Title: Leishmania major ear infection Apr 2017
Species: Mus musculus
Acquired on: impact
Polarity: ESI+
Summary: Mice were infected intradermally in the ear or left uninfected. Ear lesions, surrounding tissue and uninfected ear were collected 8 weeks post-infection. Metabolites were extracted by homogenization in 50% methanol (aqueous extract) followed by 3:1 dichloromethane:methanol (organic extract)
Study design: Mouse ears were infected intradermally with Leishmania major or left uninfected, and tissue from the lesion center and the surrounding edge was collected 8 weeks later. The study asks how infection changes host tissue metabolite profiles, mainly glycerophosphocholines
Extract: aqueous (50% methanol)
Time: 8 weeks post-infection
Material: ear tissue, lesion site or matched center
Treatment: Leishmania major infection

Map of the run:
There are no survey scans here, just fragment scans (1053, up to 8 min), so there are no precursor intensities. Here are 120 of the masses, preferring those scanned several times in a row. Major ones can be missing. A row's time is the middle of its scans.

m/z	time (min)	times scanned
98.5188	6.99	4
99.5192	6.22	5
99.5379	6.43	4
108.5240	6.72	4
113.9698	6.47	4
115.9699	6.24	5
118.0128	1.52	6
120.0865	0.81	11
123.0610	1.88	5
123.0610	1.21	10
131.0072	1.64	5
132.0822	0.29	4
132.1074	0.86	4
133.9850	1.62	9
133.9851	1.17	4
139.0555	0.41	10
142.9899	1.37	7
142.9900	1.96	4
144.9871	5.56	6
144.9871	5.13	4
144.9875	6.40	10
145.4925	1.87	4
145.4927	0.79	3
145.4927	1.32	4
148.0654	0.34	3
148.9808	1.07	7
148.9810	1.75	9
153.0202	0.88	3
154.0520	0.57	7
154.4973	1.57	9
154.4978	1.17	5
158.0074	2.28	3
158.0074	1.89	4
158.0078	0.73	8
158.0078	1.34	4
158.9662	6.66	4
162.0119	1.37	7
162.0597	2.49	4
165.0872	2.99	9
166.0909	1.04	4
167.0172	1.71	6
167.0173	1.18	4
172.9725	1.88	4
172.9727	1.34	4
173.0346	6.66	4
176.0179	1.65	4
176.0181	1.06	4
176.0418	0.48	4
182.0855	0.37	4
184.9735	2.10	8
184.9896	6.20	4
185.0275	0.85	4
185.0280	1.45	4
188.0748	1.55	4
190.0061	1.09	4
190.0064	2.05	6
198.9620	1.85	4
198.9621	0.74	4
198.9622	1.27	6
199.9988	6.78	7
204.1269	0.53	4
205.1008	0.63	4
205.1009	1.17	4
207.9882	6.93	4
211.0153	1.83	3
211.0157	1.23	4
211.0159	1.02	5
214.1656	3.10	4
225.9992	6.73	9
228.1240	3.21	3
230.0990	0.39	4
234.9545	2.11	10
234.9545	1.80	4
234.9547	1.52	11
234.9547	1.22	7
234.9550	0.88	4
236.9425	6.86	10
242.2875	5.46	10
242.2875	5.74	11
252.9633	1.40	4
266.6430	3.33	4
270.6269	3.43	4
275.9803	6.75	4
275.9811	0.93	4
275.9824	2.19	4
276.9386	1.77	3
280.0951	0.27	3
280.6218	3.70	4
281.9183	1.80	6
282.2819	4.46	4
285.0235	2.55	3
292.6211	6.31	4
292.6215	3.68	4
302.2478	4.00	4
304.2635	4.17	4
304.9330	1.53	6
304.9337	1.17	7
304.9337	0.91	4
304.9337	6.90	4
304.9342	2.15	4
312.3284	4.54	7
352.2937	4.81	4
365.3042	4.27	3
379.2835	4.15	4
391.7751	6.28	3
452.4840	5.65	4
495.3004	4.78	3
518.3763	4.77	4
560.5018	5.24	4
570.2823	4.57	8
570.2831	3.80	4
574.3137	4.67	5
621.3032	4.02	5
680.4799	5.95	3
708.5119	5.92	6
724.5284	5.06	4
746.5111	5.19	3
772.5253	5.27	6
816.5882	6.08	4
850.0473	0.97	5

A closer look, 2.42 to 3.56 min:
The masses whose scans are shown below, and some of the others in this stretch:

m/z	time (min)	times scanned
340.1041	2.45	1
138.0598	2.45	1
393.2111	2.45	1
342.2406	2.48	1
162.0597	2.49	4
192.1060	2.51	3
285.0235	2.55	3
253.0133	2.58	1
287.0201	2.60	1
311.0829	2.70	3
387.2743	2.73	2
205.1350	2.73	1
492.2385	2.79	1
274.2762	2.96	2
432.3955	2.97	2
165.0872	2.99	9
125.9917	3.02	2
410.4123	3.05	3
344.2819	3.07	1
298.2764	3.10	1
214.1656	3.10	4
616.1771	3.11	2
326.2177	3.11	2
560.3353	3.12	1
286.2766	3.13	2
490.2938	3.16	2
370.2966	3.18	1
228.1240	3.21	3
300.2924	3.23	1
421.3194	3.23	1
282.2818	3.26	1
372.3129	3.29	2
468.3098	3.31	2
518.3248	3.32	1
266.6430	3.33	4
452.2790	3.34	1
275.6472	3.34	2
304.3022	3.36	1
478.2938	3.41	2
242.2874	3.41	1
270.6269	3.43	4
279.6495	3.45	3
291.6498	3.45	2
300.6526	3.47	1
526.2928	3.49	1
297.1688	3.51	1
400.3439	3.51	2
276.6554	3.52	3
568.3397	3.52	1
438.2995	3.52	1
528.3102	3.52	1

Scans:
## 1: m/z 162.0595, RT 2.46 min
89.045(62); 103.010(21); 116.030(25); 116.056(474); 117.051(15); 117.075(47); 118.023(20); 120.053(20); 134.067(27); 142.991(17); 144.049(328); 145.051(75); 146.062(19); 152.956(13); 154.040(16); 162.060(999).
Composition C6H12NO2S+; not identified further. This scan alone may not settle the call.

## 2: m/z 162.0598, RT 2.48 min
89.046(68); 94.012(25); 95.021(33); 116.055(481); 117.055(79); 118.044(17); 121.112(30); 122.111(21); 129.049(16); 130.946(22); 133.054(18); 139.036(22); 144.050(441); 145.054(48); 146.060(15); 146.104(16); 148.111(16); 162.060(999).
Composition C6H12NO2S+; not identified further. This scan alone may not settle the call.

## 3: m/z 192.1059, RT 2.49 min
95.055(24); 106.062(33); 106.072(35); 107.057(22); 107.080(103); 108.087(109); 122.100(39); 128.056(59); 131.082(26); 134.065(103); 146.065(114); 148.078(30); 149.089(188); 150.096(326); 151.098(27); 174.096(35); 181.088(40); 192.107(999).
Tentative formulas, best first: C8H18NO2S+, score 0.44. Mass differences fit H2O to 174.096, C2H2O to 150.096, C2H6O to 146.065.

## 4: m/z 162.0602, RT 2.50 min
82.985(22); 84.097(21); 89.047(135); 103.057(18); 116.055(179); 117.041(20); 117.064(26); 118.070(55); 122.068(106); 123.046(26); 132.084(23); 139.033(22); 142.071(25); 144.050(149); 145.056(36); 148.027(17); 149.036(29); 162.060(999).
Mass differences fit H2O to 144.050, CH2O2 to 116.055.

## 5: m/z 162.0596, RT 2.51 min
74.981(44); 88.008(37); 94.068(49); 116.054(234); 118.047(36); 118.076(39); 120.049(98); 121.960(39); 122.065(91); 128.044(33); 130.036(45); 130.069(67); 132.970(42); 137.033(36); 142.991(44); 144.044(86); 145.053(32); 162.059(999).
Ion formula probably C6H12NO2S+. This scan alone may not settle the call.

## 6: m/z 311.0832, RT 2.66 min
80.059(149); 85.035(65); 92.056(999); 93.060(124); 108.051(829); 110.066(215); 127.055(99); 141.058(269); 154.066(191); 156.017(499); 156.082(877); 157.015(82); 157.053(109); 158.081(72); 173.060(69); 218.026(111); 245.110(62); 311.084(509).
Likely Sulfadimethoxine, COc1cc(NS(=O)(=O)c2ccc(N)cc2)nc(OC)n1 (C12H14N4O4S, [M+H]+).

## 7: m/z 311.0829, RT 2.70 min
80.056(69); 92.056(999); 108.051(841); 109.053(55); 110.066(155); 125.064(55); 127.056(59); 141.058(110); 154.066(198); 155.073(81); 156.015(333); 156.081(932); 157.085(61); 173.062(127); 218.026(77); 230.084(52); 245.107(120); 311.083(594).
By mass alone: 156.081 C11H10N+, 127.056 C10H7+.

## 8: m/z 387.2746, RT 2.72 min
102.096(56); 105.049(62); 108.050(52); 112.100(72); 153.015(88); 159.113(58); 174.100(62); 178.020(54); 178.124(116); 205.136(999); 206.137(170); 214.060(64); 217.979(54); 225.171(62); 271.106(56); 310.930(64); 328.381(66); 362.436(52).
Composition C20H36N4NaO2+; not identified further. This scan alone may not settle the call.
Fragment ions: 159.113 C7H15N2O2+; 174.100 C8H13N3Na+; 178.124 C11H16NO+; 205.136 C12H17N2O+

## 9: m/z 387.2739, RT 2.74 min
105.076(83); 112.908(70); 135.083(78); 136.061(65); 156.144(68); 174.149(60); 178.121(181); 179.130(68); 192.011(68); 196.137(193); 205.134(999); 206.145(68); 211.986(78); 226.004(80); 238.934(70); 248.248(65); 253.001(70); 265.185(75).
Composition C20H36N4NaO2+; not identified further. This scan alone may not settle the call.
Fragment ions: 174.149 C9H20NO2+; 178.121 C9H17NNaO+; 179.130 C9H15N4+

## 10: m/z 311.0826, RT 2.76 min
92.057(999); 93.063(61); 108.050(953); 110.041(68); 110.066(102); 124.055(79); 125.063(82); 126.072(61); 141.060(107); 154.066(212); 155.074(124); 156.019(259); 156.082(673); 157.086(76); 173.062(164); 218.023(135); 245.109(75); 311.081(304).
Likely Sulfadimethoxine, COc1cc(NS(=O)(=O)c2ccc(N)cc2)nc(OC)n1 (C12H14N4O4S, [M+H]+).

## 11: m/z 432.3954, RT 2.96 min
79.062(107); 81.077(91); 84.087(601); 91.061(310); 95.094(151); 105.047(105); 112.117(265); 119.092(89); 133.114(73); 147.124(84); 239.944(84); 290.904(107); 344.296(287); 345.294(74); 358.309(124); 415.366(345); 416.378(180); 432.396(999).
By mass alone: 147.124 C5H15N4O+.

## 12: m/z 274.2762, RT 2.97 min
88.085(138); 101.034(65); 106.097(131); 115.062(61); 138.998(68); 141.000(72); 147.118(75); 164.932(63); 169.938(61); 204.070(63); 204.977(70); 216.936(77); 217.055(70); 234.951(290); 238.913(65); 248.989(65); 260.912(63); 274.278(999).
No annotation.

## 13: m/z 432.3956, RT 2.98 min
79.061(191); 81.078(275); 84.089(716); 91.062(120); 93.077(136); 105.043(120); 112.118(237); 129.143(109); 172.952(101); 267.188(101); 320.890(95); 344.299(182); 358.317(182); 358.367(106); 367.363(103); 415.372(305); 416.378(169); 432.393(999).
Mass differences fit NH3 to 415.372.

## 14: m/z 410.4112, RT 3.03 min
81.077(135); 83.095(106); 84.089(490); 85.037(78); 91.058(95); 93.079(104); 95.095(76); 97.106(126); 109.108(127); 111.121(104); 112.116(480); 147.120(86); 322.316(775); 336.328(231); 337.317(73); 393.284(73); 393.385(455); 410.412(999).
Ion C25H52N3O+, likely [M+H]+ of C25H51N3O; structure open. Much of the strong signal is not assigned to this ion.

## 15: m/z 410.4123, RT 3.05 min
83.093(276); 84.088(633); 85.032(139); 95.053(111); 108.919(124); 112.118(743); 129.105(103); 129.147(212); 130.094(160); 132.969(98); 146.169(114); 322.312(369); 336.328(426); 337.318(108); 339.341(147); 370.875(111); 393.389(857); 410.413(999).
Composition C25H52N3O+; not identified further. This scan alone may not settle the call.

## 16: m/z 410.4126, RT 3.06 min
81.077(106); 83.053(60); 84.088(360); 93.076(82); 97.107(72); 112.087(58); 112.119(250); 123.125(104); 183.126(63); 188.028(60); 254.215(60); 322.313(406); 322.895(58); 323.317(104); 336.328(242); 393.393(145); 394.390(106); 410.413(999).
Ion formula probably C25H52N3O+.

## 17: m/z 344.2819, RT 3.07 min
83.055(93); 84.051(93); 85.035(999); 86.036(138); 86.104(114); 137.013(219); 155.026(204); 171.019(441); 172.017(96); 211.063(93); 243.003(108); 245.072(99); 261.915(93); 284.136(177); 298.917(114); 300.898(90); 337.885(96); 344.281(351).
Ion formula probably C19H38NO4+. This scan alone may not settle the call. Much of the strong signal is not assigned to this ion.

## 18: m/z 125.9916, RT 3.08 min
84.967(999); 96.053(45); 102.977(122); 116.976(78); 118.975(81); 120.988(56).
Likely inorganic or metal-containing ion.

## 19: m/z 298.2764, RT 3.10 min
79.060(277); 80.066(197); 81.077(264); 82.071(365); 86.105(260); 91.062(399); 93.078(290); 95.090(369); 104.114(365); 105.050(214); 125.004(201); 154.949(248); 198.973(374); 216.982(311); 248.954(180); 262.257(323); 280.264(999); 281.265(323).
Mass differences fit 2 H2O to 262.257.

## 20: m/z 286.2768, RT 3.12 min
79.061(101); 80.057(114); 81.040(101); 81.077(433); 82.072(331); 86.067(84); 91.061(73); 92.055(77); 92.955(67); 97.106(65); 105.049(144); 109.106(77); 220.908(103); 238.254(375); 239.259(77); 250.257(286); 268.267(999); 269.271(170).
Ion formula probably C17H36NO2+. This scan alone may not settle the call.

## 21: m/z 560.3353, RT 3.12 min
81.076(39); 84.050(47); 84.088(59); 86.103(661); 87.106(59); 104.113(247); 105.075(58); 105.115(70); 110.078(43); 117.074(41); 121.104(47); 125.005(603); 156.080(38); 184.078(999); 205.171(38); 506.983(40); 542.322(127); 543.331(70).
Ion formula probably C28H51NO8P+. Much of the strong signal is not assigned to this ion.

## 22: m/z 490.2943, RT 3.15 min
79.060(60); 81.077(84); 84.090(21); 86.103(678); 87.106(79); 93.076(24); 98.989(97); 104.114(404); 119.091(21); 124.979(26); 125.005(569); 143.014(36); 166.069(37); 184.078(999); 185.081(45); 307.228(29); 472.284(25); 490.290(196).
Ion formula probably C24H45NO7P+. Much of the strong signal is not assigned to this ion.

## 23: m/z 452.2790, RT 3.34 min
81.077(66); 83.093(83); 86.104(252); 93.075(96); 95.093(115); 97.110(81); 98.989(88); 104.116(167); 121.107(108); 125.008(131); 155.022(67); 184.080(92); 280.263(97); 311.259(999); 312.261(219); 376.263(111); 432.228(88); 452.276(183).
LPE 16:1, C21H42NO7P, [M+H]+; lysophosphatidylethanolamine by its class-specific fragments.
Fragment ions: 280.263 C18H34NO+; 311.259 C19H35O3+; 376.263 C19H39NO4P+ (C2H4O3 lost); 452.276 C21H43NO7P+ (precursor)

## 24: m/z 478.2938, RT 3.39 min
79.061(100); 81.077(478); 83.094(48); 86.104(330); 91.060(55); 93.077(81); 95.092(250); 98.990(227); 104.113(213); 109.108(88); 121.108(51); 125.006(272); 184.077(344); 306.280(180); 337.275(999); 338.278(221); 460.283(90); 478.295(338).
Composition C23H45NO7P+; not identified further.

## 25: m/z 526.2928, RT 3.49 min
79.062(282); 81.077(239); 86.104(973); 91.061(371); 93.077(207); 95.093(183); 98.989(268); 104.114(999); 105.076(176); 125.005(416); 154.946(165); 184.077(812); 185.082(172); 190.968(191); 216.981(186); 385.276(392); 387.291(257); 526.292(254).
Mass differences fit C2H8NO4P to 385.276.

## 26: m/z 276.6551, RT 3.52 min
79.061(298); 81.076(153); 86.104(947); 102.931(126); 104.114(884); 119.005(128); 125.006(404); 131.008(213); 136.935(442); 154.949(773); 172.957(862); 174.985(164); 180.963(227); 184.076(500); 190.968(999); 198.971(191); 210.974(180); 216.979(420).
Likely inorganic or metal-containing ion.

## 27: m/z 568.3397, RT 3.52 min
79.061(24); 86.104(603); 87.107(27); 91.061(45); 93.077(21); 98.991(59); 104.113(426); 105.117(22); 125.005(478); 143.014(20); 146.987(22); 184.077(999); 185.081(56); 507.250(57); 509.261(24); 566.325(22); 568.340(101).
A weak lead: LPC 22:6, C30H50NO7P, [M+H]+. Much of the strong signal is not assigned to this ion.

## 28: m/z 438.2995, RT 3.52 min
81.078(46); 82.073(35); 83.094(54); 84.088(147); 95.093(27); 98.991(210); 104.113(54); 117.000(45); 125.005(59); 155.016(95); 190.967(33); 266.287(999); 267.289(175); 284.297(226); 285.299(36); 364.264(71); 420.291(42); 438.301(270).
A weak lead: LPE O-16:1, C21H44NO6P, [M+H]+. This scan alone may not settle the call.
Fragment ions: 266.287 C18H36N+; 284.297 C18H38NO+; 364.264 C18H39NO4P+ (C3H6O2 lost); 420.291 C21H43NO5P+ (H2O lost); 438.301 C21H45NO6P+ (precursor)

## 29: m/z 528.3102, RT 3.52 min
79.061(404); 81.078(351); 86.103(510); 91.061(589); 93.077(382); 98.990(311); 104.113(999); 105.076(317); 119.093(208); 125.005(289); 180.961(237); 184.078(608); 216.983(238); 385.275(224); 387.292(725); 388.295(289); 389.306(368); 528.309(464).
Level 4: C27H47NO7P+.
Fragment ions: 184.078 C12H10NO+; 387.292 C25H39O3+; 389.306 C25H41O3+; 528.309 C27H47NO7P+ (precursor)

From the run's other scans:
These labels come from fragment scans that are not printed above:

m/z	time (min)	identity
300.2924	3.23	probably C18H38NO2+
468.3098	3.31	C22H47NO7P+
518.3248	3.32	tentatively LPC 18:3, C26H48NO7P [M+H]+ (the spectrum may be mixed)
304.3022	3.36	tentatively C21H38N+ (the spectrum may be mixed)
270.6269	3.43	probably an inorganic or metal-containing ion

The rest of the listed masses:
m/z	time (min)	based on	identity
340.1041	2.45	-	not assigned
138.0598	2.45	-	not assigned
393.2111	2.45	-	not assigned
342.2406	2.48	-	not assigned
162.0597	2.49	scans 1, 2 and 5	probably C6H12NO2S+
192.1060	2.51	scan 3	not assigned
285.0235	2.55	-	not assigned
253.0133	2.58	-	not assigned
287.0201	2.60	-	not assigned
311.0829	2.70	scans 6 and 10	likely Sulfadimethoxine, C12H14N4O4S [M+H]+, often an added standard
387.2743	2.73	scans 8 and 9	probably C20H36N4NaO2+
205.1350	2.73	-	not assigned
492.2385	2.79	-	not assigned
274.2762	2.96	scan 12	not assigned
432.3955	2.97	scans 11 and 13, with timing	probably [M+Na]+ of the molecule that gives 410.4123 (C25H51N3O)
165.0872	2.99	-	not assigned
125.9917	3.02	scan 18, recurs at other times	probably an inorganic or metal-containing ion (perhaps background, or a peak's tail)
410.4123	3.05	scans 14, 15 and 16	probably C25H51N3O [M+H]+ (the spectrum may be mixed)
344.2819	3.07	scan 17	tentatively C19H38NO4+ (the spectrum may be mixed)
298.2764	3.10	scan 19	not assigned
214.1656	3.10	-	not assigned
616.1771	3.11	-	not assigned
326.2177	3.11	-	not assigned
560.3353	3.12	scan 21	tentatively C28H51NO8P+ (the spectrum may be mixed)
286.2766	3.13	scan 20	tentatively C17H36NO2+
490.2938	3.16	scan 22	tentatively C24H45NO7P+ (the spectrum may be mixed)
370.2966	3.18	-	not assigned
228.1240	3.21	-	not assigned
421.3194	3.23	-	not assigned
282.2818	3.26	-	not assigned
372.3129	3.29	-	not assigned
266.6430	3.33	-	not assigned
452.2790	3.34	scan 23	LPE 16:1, C21H42NO7P [M+H]+
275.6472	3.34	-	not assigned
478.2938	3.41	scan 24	probably C23H45NO7P+
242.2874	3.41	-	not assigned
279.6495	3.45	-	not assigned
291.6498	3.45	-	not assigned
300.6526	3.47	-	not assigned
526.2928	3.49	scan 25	not assigned
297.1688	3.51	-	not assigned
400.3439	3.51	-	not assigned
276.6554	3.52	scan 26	probably an inorganic or metal-containing ion
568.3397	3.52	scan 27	tentatively LPC 22:6, C30H50NO7P [M+H]+ (the spectrum may be mixed)
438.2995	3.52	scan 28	tentatively LPE O-16:1, C21H44NO6P [M+H]+
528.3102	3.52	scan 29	C27H47NO7P+

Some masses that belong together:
- At 3.05 min, 2 masses probably come from one molecule, C25H51N3O: 410.4123 [M+H]+ and 432.3955 [M+Na]+.